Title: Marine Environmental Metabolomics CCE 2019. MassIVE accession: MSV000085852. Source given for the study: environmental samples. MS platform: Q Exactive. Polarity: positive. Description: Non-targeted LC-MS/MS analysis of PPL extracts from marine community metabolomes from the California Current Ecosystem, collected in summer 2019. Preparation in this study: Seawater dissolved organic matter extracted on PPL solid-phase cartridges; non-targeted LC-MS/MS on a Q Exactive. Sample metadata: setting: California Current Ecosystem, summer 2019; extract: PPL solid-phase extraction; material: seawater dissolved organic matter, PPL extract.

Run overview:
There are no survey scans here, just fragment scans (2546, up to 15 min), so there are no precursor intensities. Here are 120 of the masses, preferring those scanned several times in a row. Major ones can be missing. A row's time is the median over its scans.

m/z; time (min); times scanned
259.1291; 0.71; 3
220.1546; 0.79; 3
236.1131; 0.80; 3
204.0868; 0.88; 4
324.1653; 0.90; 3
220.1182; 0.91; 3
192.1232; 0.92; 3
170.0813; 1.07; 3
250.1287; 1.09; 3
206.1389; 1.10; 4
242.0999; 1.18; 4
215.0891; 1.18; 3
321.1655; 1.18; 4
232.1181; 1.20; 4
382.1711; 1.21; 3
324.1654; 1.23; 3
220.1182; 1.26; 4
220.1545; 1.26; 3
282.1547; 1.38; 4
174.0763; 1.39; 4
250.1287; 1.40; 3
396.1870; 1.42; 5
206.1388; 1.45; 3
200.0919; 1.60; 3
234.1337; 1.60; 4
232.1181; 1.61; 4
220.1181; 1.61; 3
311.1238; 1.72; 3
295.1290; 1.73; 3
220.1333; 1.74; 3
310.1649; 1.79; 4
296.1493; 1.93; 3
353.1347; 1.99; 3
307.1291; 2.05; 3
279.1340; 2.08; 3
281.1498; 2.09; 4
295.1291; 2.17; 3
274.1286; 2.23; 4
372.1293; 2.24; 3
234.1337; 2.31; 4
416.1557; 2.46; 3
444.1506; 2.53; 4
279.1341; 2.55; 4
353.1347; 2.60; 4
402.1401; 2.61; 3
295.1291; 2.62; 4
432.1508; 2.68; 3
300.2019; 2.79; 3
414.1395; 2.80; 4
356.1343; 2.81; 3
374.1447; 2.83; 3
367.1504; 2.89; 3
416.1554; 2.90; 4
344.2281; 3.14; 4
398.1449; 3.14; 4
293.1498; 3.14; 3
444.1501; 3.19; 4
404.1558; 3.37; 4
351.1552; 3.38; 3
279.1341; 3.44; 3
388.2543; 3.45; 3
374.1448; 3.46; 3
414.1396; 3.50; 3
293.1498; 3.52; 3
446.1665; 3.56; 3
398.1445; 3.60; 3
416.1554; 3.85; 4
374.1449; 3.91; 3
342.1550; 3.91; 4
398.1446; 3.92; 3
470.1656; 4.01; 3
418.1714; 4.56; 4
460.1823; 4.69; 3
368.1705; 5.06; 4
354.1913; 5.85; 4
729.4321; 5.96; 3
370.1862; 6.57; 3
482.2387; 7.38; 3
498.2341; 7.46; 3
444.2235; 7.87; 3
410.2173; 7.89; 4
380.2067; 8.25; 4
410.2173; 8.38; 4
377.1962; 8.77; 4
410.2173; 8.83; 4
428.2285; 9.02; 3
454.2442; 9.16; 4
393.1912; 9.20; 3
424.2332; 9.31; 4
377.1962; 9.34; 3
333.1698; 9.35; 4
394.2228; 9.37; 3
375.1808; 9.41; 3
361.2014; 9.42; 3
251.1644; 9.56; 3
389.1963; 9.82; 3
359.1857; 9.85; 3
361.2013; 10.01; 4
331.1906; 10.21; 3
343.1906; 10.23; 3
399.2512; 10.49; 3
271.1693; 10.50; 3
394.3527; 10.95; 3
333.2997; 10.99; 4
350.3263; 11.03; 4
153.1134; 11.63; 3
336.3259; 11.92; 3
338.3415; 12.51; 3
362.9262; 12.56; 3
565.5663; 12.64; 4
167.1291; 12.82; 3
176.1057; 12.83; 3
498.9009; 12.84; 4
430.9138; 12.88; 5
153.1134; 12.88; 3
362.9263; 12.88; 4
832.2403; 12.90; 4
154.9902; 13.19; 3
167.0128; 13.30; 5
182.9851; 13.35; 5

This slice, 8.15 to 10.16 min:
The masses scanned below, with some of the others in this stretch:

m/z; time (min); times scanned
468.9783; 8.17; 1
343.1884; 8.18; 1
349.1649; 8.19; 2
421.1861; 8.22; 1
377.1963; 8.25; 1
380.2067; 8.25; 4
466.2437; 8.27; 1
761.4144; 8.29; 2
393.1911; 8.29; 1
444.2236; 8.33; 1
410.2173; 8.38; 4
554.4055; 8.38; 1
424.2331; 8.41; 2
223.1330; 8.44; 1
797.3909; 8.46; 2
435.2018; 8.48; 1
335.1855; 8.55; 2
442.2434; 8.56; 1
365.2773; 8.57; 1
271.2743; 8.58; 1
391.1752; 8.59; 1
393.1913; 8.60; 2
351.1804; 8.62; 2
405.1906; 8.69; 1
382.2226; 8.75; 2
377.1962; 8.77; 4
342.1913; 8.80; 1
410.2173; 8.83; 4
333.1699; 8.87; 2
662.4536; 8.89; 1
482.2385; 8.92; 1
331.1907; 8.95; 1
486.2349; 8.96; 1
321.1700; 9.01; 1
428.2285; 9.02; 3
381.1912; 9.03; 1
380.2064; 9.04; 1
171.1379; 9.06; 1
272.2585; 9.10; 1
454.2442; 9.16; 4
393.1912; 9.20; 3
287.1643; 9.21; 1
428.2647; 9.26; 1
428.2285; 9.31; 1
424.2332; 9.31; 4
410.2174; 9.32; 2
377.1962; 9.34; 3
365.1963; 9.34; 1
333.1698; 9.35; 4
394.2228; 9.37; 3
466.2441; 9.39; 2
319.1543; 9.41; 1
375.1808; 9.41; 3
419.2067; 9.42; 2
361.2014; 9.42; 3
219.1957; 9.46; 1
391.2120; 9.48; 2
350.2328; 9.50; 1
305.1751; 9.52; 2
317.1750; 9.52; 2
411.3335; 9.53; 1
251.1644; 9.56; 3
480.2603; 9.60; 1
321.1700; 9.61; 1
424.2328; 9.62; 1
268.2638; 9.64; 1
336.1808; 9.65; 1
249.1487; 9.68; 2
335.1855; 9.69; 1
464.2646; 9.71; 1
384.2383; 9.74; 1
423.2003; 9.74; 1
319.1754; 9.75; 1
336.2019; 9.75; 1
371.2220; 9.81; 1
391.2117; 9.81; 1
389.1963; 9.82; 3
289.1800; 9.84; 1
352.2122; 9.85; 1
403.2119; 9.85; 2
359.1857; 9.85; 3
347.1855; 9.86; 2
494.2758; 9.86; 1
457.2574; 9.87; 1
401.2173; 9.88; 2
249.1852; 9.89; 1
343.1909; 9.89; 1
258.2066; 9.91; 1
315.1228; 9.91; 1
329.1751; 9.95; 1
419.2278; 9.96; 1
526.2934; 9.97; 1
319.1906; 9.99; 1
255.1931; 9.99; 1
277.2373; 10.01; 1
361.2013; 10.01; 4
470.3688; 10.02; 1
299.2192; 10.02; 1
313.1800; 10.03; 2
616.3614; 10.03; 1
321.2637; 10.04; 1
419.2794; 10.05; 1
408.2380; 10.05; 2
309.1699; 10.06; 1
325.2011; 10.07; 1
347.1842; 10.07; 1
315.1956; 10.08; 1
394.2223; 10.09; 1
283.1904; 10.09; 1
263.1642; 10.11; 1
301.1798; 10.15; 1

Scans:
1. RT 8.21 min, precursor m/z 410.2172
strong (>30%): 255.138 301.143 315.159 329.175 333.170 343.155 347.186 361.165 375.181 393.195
The ion is C21H32NO7+. Estimated probability 1.00.
Peak formulas, by exact mass: 315.159 = C19H23O4+; 329.175 = C20H25O4+; 333.170 = C19H25O5+ (C2H7NO2 lost); 343.155 = C20H23O5+; 347.186 = C20H27O5+ (CH5NO2 lost); 361.165 = C20H25O6+; 375.181 = C21H27O6+ (H2O + NH3 lost)

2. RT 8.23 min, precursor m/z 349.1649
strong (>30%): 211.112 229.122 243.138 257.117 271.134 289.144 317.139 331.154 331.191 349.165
The ion is C19H25O6+. Estimated probability 1.00.
Peak formulas, by exact mass: 211.112 = C15H15O+; 229.122 = C15H17O2+; 243.138 = C16H19O2+; 271.134 = C17H19O3+ (C2H6O3 lost); 289.144 = C17H21O4+ (C2H4O2 lost); 317.139 = C18H21O5+ (CH4O lost); 331.154 = C19H23O5+ (H2O lost); 349.165 = C19H25O6+ (precursor)

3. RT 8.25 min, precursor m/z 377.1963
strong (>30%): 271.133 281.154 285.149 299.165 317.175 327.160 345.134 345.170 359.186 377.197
The ion is C21H29O6+. Estimated probability 1.00.
Peak formulas, by exact mass: 271.133 = C17H19O3+; 281.154 = C19H21O2+; 285.149 = C18H21O3+ (C3H8O3 lost); 299.165 = C19H23O3+ (C2H6O3 lost); 317.175 = C19H25O4+ (C2H4O2 lost); 327.160 = C20H23O4+; 345.170 = C20H25O5+ (CH4O lost); 359.186 = C21H27O5+ (H2O lost); 377.197 = C21H29O6+ (precursor)

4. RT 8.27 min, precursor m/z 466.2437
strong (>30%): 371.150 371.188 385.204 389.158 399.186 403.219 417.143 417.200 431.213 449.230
Ion C24H36NO8+, likely [M+NH4]+ of C24H32O8; structure open.

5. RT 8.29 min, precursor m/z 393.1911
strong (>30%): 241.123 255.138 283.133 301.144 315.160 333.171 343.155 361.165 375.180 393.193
The ion is C21H29O7+. Estimated probability 1.00.
Peak formulas, by exact mass: 241.123 = C16H17O2+; 255.138 = C17H19O2+; 283.133 = C18H19O3+; 301.144 = C18H21O4+ (C3H8O3 lost); 315.160 = C19H23O4+ (C2H6O3 lost); 333.171 = C19H25O5+ (C2H4O2 lost); 343.155 = C20H23O5+; 361.165 = C20H25O6+ (CH4O lost); 375.180 = C21H27O6+ (H2O lost); 393.193 = C21H29O7+ (precursor)

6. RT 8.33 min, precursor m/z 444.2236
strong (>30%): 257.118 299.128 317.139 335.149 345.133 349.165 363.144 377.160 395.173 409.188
Ion C21H34NO9+, likely [M+NH4]+ of C21H30O9; structure open. Estimated probability 0.95.
Peak formulas, by exact mass: 299.128 = C18H19O4+; 317.139 = C18H21O5+; 335.149 = C18H23O6+; 345.133 = C19H21O6+; 349.165 = C19H25O6+; 363.144 = C19H23O7+; 377.160 = C20H25O7+; 395.173 = C20H27O8+; 409.188 = C21H29O8+ (H2O + NH3 lost)

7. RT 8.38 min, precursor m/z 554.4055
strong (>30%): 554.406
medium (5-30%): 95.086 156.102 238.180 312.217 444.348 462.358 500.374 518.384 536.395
Ion C31H56NO7+, likely [M+H]+ of C31H55NO7; structure open. Estimated probability 0.89.
Peak formulas, by exact mass: 95.086 = C7H11+; 156.102 = C8H14NO2+; 312.217 = C17H30NO4+; 444.348 = C28H46NO3+; 462.358 = C28H48NO4+ (C3H8O3 lost); 518.384 = C31H52NO5+ (2 H2O lost); 536.395 = C31H54NO6+ (H2O lost); 554.406 = C31H56NO7+ (precursor)

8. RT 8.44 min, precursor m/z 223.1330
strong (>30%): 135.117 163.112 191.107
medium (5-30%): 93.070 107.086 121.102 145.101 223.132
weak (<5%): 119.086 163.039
The ion is C13H19O3+. Estimated probability 1.00.
Peak formulas, by exact mass: 93.070 = C7H9+; 107.086 = C8H11+; 119.086 = C9H11+; 121.102 = C9H13+; 135.117 = C10H15+ (C3H4O3 lost); 145.101 = C11H13+ (C2H6O3 lost); 163.112 = C11H15O+ (C2H4O2 lost); 191.107 = C12H15O2+ (CH4O lost); 223.132 = C13H19O3+ (precursor)

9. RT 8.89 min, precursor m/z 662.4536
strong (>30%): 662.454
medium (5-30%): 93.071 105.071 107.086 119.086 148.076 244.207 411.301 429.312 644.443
Best ion formula, uncertain: C40H60N3O5+. This scan alone may not settle the call. Estimated probability 0.80.
Peak formulas, by exact mass: 93.071 = C7H9+; 105.071 = C8H9+; 107.086 = C8H11+; 119.086 = C9H11+; 148.076 = C9H10NO+; 244.207 = C17H26N+; 411.301 = C26H39N2O2+; 429.312 = C26H41N2O3+; 644.443 = C40H58N3O4+ (H2O lost); 662.454 = C40H60N3O5+ (precursor)

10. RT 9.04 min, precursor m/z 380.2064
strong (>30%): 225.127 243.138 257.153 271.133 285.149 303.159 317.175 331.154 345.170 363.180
Ion C20H30NO6+, likely [M+NH4]+ of C20H26O6; structure open. Estimated probability 0.97.
Peak formulas, by exact mass: 243.138 = C16H19O2+; 271.133 = C17H19O3+; 285.149 = C18H21O3+; 303.159 = C18H23O4+ (C2H7NO2 lost); 317.175 = C19H25O4+ (CH5NO2 lost); 331.154 = C19H23O5+; 345.170 = C20H25O5+ (H2O + NH3 lost)

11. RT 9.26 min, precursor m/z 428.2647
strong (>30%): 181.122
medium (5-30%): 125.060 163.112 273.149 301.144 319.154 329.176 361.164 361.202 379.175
Ion C22H38NO7+, likely [M+NH4]+ of C22H34O7; structure open. Estimated probability 0.90.
Peak formulas, by exact mass: 125.060 = C7H9O2+; 163.112 = C11H15O+; 181.122 = C11H17O2+; 329.176 = C20H25O4+; 361.202 = C21H29O5+

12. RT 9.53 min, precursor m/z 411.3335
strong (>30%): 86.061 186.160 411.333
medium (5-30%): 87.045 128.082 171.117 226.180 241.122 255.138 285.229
Small ions: 171.117 C13H15+, 128.082 C5H10N3O+, 87.045 C4H7O2+, 86.061 C4H8NO+. Formula candidates: C22H43N4O3+ 0.34.

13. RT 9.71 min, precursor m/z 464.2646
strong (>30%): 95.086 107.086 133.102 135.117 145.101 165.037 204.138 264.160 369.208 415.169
Best ion formula, uncertain: C25H38NO7+. Estimated probability 0.76.
Peak formulas, by exact mass: 95.086 = C7H11+; 107.086 = C8H11+; 133.102 = C10H13+; 135.117 = C10H15+; 145.101 = C11H13+; 204.138 = C13H18NO+; 264.160 = C15H22NO3+; 369.208 = C23H29O4+

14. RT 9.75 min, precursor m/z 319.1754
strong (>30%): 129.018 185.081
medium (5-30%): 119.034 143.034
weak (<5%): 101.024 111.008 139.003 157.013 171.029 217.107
Ion C15H27O7+, likely [M+H]+ of C15H26O7; structure open. Estimated probability 1.00. Class: Carboxylic acids and derivatives.
Candidates for C15H26O7 [M+H]+, with the chance of each: CCCCOC(=O)CC(O)(CC(=O)OCCCC)C(=O)OC (in silico) 12%; CCCCOC(=O)CC(O)(CC(=O)OC)C(=O)OCCCC (in silico) 7%; CCCCOC(CC(=O)OC)(CC(=O)OCCC)C(=O)OC 3%; other 78%
Peak formulas, by exact mass: 111.008 = C5H3O3+; 119.034 = C4H7O4+; 129.018 = C5H5O4+; 143.034 = C6H7O4+; 185.081 = C9H13O4+

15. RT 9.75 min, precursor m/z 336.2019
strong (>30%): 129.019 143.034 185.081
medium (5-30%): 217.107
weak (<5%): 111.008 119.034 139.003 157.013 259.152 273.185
Comes out with scan 14, and together they fit one molecule, C15H26O7, as [M+H]+ there and [M+NH4]+ here. That would make the ion C15H30NO7+.
Candidates for C15H26O7 [M+NH4]+, with the chance of each: CCCCOC(=O)CC(O)(CC(=O)OCCCC)C(=O)OC (in silico) 8%; CCCCOC(=O)CC(O)(CC(=O)OC)C(=O)OCCCC (in silico) 4%; other 88%
Peak formulas, by exact mass: 111.008 = C5H3O3+; 129.019 = C5H5O4+; 143.034 = C6H7O4+; 217.107 = C10H17O5+

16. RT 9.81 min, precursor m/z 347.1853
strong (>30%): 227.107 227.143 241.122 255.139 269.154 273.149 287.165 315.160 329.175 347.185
The ion is C20H27O5+. Estimated probability 1.00.
Peak formulas, by exact mass: 227.107 = C15H15O2+; 241.122 = C16H17O2+; 255.139 = C17H19O2+ (C3H8O3 lost); 269.154 = C18H21O2+ (C2H6O3 lost); 273.149 = C17H21O3+ (C3H6O2 lost); 287.165 = C18H23O3+ (C2H4O2 lost); 315.160 = C19H23O4+ (CH4O lost); 329.175 = C20H25O4+ (H2O lost); 347.185 = C20H27O5+ (precursor)

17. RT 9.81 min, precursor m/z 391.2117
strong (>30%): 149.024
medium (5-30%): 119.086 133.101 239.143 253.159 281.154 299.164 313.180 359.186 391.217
The ion is C22H31O6+. Estimated probability 1.00.
Peak formulas, by exact mass: 119.086 = C9H11+; 133.101 = C10H13+; 149.024 = C8H5O3+; 253.159 = C18H21O+; 281.154 = C19H21O2+; 299.164 = C19H23O3+ (C3H8O3 lost); 359.186 = C21H27O5+ (CH4O lost); 391.217 = C22H31O6+ (precursor)

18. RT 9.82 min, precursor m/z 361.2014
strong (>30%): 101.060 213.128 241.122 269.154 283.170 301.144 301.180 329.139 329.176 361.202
The ion is C21H29O5+. Estimated probability 1.00.
Peak formulas, by exact mass: 101.060 = C5H9O2+; 213.128 = C15H17O+; 241.122 = C16H17O2+; 269.154 = C18H21O2+ (C3H8O3 lost); 283.170 = C19H23O2+ (C2H6O3 lost); 301.144 = C18H21O4+ (C3H8O lost); 301.180 = C19H25O3+ (C2H4O2 lost); 329.176 = C20H25O4+ (CH4O lost); 361.202 = C21H29O5+ (precursor)

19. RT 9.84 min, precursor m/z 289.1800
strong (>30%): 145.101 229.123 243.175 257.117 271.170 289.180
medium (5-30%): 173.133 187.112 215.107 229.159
The ion is C18H25O3+. Estimated probability 0.99.
Peak formulas, by exact mass: 145.101 = C11H13+; 173.133 = C13H17+; 187.112 = C13H15O+; 229.123 = C15H17O2+ (C3H8O lost); 229.159 = C16H21O+ (C2H4O2 lost); 243.175 = C17H23O+ (CH2O2 lost); 271.170 = C18H23O2+ (H2O lost); 289.180 = C18H25O3+ (precursor)

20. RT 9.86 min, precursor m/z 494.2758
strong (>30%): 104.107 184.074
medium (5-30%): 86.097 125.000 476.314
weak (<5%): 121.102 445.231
Small ions: 104.107 C5H14NO+, 86.097 C5H12N+.

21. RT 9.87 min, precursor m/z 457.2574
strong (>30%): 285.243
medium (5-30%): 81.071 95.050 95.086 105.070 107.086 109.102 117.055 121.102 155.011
Probably LPG 14:0, C20H41O9P, as [M+H]+. Estimated probability 0.84.
Peak formulas, by exact mass: 81.071 = C6H9+; 95.050 = C6H7O+; 95.086 = C7H11+; 105.070 = C8H9+; 107.086 = C8H11+; 109.102 = C8H13+; 117.055 = C5H9O3+; 121.102 = C9H13+; 155.011 = C3H8O5P+; 285.243 = C17H33O3+

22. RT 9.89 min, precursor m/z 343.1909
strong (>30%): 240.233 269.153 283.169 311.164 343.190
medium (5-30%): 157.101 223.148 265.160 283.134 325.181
The ion is C21H27O4+. Estimated probability 0.99.
Peak formulas, by exact mass: 157.101 = C12H13+; 265.160 = C19H21O+ (C2H6O3 lost); 283.134 = C18H19O3+ (C3H8O lost); 283.169 = C19H23O2+ (C2H4O2 lost); 311.164 = C20H23O3+ (CH4O lost); 325.181 = C21H25O3+ (H2O lost); 343.190 = C21H27O4+ (precursor)

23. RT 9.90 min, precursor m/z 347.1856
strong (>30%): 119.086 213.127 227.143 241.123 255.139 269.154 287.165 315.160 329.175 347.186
The ion is C20H27O5+. Estimated probability 1.00.
Peak formulas, by exact mass: 119.086 = C9H11+; 227.143 = C16H19O+; 241.123 = C16H17O2+; 255.139 = C17H19O2+ (C3H8O3 lost); 269.154 = C18H21O2+ (C2H6O3 lost); 287.165 = C18H23O3+ (C2H4O2 lost); 315.160 = C19H23O4+ (CH4O lost); 329.175 = C20H25O4+ (H2O lost); 347.186 = C20H27O5+ (precursor)

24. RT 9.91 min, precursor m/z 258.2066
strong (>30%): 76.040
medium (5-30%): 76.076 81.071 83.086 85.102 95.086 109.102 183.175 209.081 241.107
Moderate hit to N-Lauroylglycine, CCCCCCCCCCCC(=O)NCC(=O)O; C14H27NO3 as [M+H]+. The formula is firmer than the structure. The spectrum does not place double bonds or branches. Class: Organic acids and derivatives / Carboxylic acids and derivatives.
Peak formulas, by exact mass: 76.040 = C2H6NO2+; 81.071 = C6H9+; 83.086 = C6H11+; 85.102 = C6H13+; 95.086 = C7H11+; 109.102 = C8H13+; 183.175 = C12H23O+ (C2H5NO2 lost)

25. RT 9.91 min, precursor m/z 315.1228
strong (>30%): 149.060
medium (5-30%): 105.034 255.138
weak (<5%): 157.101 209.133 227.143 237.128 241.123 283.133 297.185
Likely Diethylene glycol dibenzoate, O=C(OCCOCCOC(=O)c1ccccc1)c1ccccc1 or a close isomer (C18H18O5, [M+H]+). Estimated probability 0.77.
Candidates for C18H18O5 [M+H]+, with the chance of each: Diethylene glycol dibenzoate, O=C(OCCOCCOC(=O)c1ccccc1)c1ccccc1 30%; other 70%
Peak formulas, by exact mass: 105.034 = C7H5O+; 149.060 = C9H9O2+

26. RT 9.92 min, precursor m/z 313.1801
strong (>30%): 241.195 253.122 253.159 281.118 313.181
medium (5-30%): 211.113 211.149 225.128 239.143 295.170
The ion is C20H25O3+. Estimated probability 0.99.
Peak formulas, by exact mass: 211.113 = C15H15O+; 211.149 = C16H19+; 225.128 = C16H17O+ (C4H8O2 lost); 239.143 = C17H19O+ (C3H6O2 lost); 241.195 = C18H25+ (C2O3 lost); 253.159 = C18H21O+ (C2H4O2 lost); 295.170 = C20H23O2+ (H2O lost); 313.181 = C20H25O3+ (precursor)

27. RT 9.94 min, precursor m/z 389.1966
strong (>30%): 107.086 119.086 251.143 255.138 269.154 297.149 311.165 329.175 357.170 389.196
The ion is C22H29O6+. Estimated probability 1.00.
Peak formulas, by exact mass: 107.086 = C8H11+; 119.086 = C9H11+; 251.143 = C18H19O+; 255.138 = C17H19O2+; 269.154 = C18H21O2+; 297.149 = C19H21O3+ (C3H8O3 lost); 311.165 = C20H23O3+ (C2H6O3 lost); 329.175 = C20H25O4+ (C2H4O2 lost); 357.170 = C21H25O5+ (CH4O lost); 389.196 = C22H29O6+ (precursor)

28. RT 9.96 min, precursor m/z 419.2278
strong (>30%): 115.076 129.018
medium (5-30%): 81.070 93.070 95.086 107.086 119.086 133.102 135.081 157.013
Ion C20H35O9+, likely [M+H]+ of C20H34O9; structure open. Estimated probability 0.84.
Peak formulas, by exact mass: 81.070 = C6H9+; 93.070 = C7H9+; 95.086 = C7H11+; 107.086 = C8H11+; 115.076 = C6H11O2+; 119.086 = C9H11+; 129.018 = C5H5O4+; 133.102 = C10H13+; 135.081 = C9H11O+; 157.013 = C6H5O5+

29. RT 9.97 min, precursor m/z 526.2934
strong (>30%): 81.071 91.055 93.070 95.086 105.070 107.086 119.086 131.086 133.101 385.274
The ion is C27H45NO7P+. Estimated probability 0.97. Class: Glycerophospholipids.
Peak formulas, by exact mass: 81.071 = C6H9+; 91.055 = C7H7+; 93.070 = C7H9+; 95.086 = C7H11+; 105.070 = C8H9+; 107.086 = C8H11+; 119.086 = C9H11+; 131.086 = C10H11+; 133.101 = C10H13+

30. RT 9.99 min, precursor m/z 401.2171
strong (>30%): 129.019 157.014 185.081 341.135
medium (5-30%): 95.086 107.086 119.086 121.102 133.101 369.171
Best ion formula, uncertain: C20H33O8+. Estimated probability 0.72.
Peak formulas, by exact mass: 95.086 = C7H11+; 107.086 = C8H11+; 119.086 = C9H11+; 121.102 = C9H13+; 129.019 = C5H5O4+; 133.101 = C10H13+; 157.014 = C6H5O5+; 185.081 = C9H13O4+

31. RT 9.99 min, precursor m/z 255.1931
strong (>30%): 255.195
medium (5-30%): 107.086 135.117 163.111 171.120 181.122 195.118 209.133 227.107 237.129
Unassigned.

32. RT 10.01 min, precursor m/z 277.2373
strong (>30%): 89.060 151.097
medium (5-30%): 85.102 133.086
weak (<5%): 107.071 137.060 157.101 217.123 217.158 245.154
Likely 2-[2-(2-nonoxyethoxy)ethoxy]ethanol, CCCCCCCCCOCCOCCOCCO (C15H32O4, [M+H]+). Estimated probability 0.73. Class: Organooxygen compounds.
Candidates for C15H32O4 [M+H]+, with the chance of each: 2-[2-(2-nonoxyethoxy)ethoxy]ethanol, CCCCCCCCCOCCOCCOCCO 73%; 2-[2-[2-(2-methyloctoxy)ethoxy]ethoxy]ethanol, CCCCCCC(C)COCCOCCOCCO 3%; other 24%
Peak formulas, by exact mass: 85.102 = C6H13+ from *CCCCCC; 107.071 = C4H11O3+ from *OCCOCCO; 151.097 = C6H15O4+ from *OCCOCCOCCO

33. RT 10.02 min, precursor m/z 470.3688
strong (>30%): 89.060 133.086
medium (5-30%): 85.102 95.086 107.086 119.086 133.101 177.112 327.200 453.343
Tentatively CCCCCCCCCOCCOCCOCCOCCOCCOCCOCCO or a related isomer (C23H48O8, [M+NH4]+). Estimated probability 0.51. Class: Organooxygen compounds.
Candidates for C23H48O8 [M+NH4]+, with the chance of each: CCCCCCCCCOCCOCCOCCOCCOCCOCCOCCO 27%; other 73%
Peak formulas, by exact mass: 85.102 = C6H13+; 89.060 = C4H9O2+; 95.086 = C7H11+; 107.086 = C8H11+; 119.086 = C9H11+; 133.086 = C6H13O3+; 133.101 = C10H13+; 177.112 = C8H17O4+; 453.343 = C23H49O8+ (NH3 lost)

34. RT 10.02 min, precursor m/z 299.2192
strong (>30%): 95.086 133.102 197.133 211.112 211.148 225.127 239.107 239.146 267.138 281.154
Appears at about the same time as scan 32, and together they fit one molecule, C15H32O4, as [M+H]+ there and [M+Na]+ here. Without that clue: Small ions: 95.086 C7H11+.

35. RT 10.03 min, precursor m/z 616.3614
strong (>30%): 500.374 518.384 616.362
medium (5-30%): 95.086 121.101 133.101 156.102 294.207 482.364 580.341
Best ion formula, uncertain: C31H55NO9P+. This ion alone may not settle the call.

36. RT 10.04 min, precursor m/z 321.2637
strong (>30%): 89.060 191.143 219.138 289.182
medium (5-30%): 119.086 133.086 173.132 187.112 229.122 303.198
The ion is C17H37O5+. This scan alone may not settle the call.

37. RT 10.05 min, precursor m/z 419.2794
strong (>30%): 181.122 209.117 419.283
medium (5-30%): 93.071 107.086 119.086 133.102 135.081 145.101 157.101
The ion is C25H39O5+. Estimated probability 0.99.
Peak formulas, by exact mass: 93.071 = C7H9+; 107.086 = C8H11+; 119.086 = C9H11+; 133.102 = C10H13+; 135.081 = C9H11O+; 145.101 = C11H13+; 157.101 = C12H13+; 181.122 = C11H17O2+; 419.283 = C25H39O5+ (precursor)

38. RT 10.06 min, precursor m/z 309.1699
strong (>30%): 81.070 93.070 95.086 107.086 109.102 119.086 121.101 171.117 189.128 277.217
The ion is C17H25O5+. This scan alone may not settle the call. Estimated probability 0.96.
Peak formulas, by exact mass: 81.070 = C6H9+; 93.070 = C7H9+; 95.086 = C7H11+; 107.086 = C8H11+; 109.102 = C8H13+; 119.086 = C9H11+; 121.101 = C9H13+; 171.117 = C13H15+; 189.128 = C13H17O+

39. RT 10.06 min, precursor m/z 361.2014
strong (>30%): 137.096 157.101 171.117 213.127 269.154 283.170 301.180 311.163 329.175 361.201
The ion is C21H29O5+. Estimated probability 0.99.
Peak formulas, by exact mass: 137.096 = C9H13O+; 157.101 = C12H13+; 171.117 = C13H15+; 269.154 = C18H21O2+ (C3H8O3 lost); 283.170 = C19H23O2+ (C2H6O3 lost); 301.180 = C19H25O3+ (C2H4O2 lost); 329.175 = C20H25O4+ (CH4O lost); 361.201 = C21H29O5+ (precursor)

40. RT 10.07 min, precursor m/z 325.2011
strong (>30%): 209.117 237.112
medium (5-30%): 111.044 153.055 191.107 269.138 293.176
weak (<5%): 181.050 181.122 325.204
Ion C18H29O5+, likely [M+H]+ of C18H28O5; structure open. Estimated probability 0.84.
Peak formulas, by exact mass: 111.044 = C6H7O2+; 153.055 = C8H9O3+; 181.050 = C9H9O4+; 191.107 = C12H15O2+; 209.117 = C12H17O3+; 237.112 = C13H17O4+ (C5H12O lost); 269.138 = C14H21O5+ (C4H8 lost); 293.176 = C17H25O4+ (CH4O lost); 325.204 = C18H29O5+ (precursor)

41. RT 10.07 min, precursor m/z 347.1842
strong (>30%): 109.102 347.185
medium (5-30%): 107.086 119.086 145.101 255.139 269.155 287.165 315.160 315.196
Precursor loses CH4O to 315.160. Formula candidates: C20H27O5+ 0.86. If C20H27O5+: fragments: 315.160 C19H23O4+, 287.165 C18H23O3+, 269.155 C18H21O2+, 255.139 C17H19O2+, 145.101 C11H13+, 119.086 C9H11+, 109.102 C8H13+, 107.086 C8H11+.

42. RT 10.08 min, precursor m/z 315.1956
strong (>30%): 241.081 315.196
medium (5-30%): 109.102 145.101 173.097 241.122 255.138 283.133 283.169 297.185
The ion is C20H27O3+. Estimated probability 1.00.
Peak formulas, by exact mass: 109.102 = C8H13+; 145.101 = C11H13+; 173.097 = C12H13O+; 255.138 = C17H19O2+ (C3H8O lost); 283.169 = C19H23O2+ (CH4O lost); 297.185 = C20H25O2+ (H2O lost); 315.196 = C20H27O3+ (precursor)

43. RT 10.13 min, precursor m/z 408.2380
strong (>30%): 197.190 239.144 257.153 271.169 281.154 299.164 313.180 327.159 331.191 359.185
Ion C22H34NO6+, likely [M+NH4]+ of C22H30O6; structure open. Estimated probability 0.97.
Peak formulas, by exact mass: 197.190 = C13H25O+; 271.169 = C18H23O2+; 299.164 = C19H23O3+; 313.180 = C20H25O3+; 331.191 = C20H27O4+ (C2H7NO2 lost); 359.185 = C21H27O5+

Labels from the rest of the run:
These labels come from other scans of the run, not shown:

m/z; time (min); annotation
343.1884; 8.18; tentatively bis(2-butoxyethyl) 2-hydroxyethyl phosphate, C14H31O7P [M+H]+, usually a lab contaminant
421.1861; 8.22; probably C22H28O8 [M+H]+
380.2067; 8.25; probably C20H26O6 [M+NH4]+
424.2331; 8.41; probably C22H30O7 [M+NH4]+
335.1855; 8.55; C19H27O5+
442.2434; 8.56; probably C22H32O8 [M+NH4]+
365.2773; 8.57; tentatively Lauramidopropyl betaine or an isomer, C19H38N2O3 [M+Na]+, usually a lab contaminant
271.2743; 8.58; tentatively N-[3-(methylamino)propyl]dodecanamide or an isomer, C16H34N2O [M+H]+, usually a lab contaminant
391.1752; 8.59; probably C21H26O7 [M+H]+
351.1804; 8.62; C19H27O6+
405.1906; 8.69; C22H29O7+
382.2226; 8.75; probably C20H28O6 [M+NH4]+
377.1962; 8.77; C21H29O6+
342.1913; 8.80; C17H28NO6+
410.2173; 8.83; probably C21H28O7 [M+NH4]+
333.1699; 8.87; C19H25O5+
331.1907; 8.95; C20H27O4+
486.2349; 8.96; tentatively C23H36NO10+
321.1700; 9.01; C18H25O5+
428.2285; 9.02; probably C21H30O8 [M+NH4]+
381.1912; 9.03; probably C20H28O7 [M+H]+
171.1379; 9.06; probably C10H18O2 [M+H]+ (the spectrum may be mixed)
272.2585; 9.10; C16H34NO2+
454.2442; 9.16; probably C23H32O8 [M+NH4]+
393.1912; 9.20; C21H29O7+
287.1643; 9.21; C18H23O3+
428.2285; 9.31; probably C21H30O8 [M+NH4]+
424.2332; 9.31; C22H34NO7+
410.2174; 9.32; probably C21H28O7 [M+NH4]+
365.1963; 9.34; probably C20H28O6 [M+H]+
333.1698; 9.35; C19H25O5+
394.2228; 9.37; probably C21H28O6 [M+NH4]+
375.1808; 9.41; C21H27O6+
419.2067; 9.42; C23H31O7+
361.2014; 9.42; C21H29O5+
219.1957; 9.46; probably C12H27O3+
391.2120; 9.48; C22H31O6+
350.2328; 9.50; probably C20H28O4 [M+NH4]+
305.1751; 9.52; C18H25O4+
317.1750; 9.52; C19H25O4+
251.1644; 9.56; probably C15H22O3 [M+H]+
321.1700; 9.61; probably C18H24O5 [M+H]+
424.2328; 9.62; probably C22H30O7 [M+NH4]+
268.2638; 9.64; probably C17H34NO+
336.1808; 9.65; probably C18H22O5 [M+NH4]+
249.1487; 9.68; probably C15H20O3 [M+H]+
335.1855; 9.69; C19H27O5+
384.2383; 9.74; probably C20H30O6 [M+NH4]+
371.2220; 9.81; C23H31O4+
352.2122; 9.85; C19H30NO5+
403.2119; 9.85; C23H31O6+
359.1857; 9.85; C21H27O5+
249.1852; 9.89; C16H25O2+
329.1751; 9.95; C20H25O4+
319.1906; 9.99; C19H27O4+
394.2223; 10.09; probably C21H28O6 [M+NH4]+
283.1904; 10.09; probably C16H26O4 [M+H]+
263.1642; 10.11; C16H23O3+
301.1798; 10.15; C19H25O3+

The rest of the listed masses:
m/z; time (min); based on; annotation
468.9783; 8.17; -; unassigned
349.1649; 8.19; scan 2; C19H25O6+
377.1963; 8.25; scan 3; C21H29O6+
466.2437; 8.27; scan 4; probably C24H32O8 [M+NH4]+
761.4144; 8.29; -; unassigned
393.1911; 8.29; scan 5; C21H29O7+
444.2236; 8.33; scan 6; probably C21H30O9 [M+NH4]+
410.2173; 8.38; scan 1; C21H32NO7+
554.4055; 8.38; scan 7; probably C31H55NO7 [M+H]+
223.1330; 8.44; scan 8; C13H19O3+
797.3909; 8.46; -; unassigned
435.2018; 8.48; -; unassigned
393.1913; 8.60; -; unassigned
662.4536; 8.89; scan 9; tentatively C40H60N3O5+
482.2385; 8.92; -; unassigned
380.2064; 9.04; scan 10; probably C20H26O6 [M+NH4]+
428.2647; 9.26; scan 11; probably C22H34O7 [M+NH4]+
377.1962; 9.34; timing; probably [M+H]+ of the molecule that gives 394.2228 (C21H28O6)
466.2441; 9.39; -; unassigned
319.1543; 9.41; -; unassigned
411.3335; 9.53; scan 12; unassigned
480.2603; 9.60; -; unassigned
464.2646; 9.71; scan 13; tentatively C25H38NO7+
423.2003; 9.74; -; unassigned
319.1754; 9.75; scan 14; probably C15H26O7 [M+H]+
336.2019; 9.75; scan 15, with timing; probably [M+NH4]+ of the molecule that gives 319.1754 (C15H26O7)
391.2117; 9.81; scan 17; C22H31O6+
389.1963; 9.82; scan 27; C22H29O6+
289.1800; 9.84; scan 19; C18H25O3+
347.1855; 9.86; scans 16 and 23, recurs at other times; C20H27O5+ (perhaps background, or a peak's tail)
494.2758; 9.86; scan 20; unassigned
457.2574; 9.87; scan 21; likely LPG 14:0, C20H41O9P [M+H]+
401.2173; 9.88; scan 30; tentatively C20H33O8+
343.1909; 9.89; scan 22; C21H27O4+
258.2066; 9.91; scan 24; tentatively N-Lauroylglycine or an isomer, C14H27NO3 [M+H]+
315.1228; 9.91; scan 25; likely Diethylene glycol dibenzoate or an isomer, C18H18O5 [M+H]+, usually a lab contaminant
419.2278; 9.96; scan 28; probably C20H34O9 [M+H]+
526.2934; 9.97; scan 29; C27H45NO7P+
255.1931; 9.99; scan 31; unassigned
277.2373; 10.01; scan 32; likely 2-[2-(2-nonoxyethoxy)ethoxy]ethanol, C15H32O4 [M+H]+, usually a lab contaminant
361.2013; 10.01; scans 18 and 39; C21H29O5+
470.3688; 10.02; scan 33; tentatively CCCCCCCCCOCCOCCOCCOCCOCCOCCOCCO or an isomer, C23H48O8 [M+NH4]+, usually a lab contaminant
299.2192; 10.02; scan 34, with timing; probably [M+Na]+ of the molecule that gives 277.2373 (likely 2-[2-(2-nonoxyethoxy)ethoxy]ethanol), usually a lab contaminant
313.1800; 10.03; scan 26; C20H25O3+
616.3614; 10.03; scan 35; tentatively C31H55NO9P+
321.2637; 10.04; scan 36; probably C17H37O5+
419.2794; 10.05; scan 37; C25H39O5+
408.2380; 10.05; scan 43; probably C22H30O6 [M+NH4]+
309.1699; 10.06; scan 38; probably C17H25O5+
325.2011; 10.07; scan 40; probably C18H28O5 [M+H]+
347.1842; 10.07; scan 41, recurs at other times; unassigned (perhaps background, or a peak's tail)
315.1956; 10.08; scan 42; C20H27O3+

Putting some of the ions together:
- At 9.37 min, 2 masses probably come from one molecule, C21H28O6: 394.2228 [M+NH4]+ and 377.1962 [M+H]+.
- At 9.75 min, 2 masses probably come from one molecule, C15H26O7: 319.1754 [M+H]+ and 336.2019 [M+NH4]+.
- At 10.01 min, 2 masses probably come from one molecule, likely 2-[2-(2-nonoxyethoxy)ethoxy]ethanol (C15H32O4), usually a lab contaminant: 277.2373 [M+H]+ and 299.2192 [M+Na]+.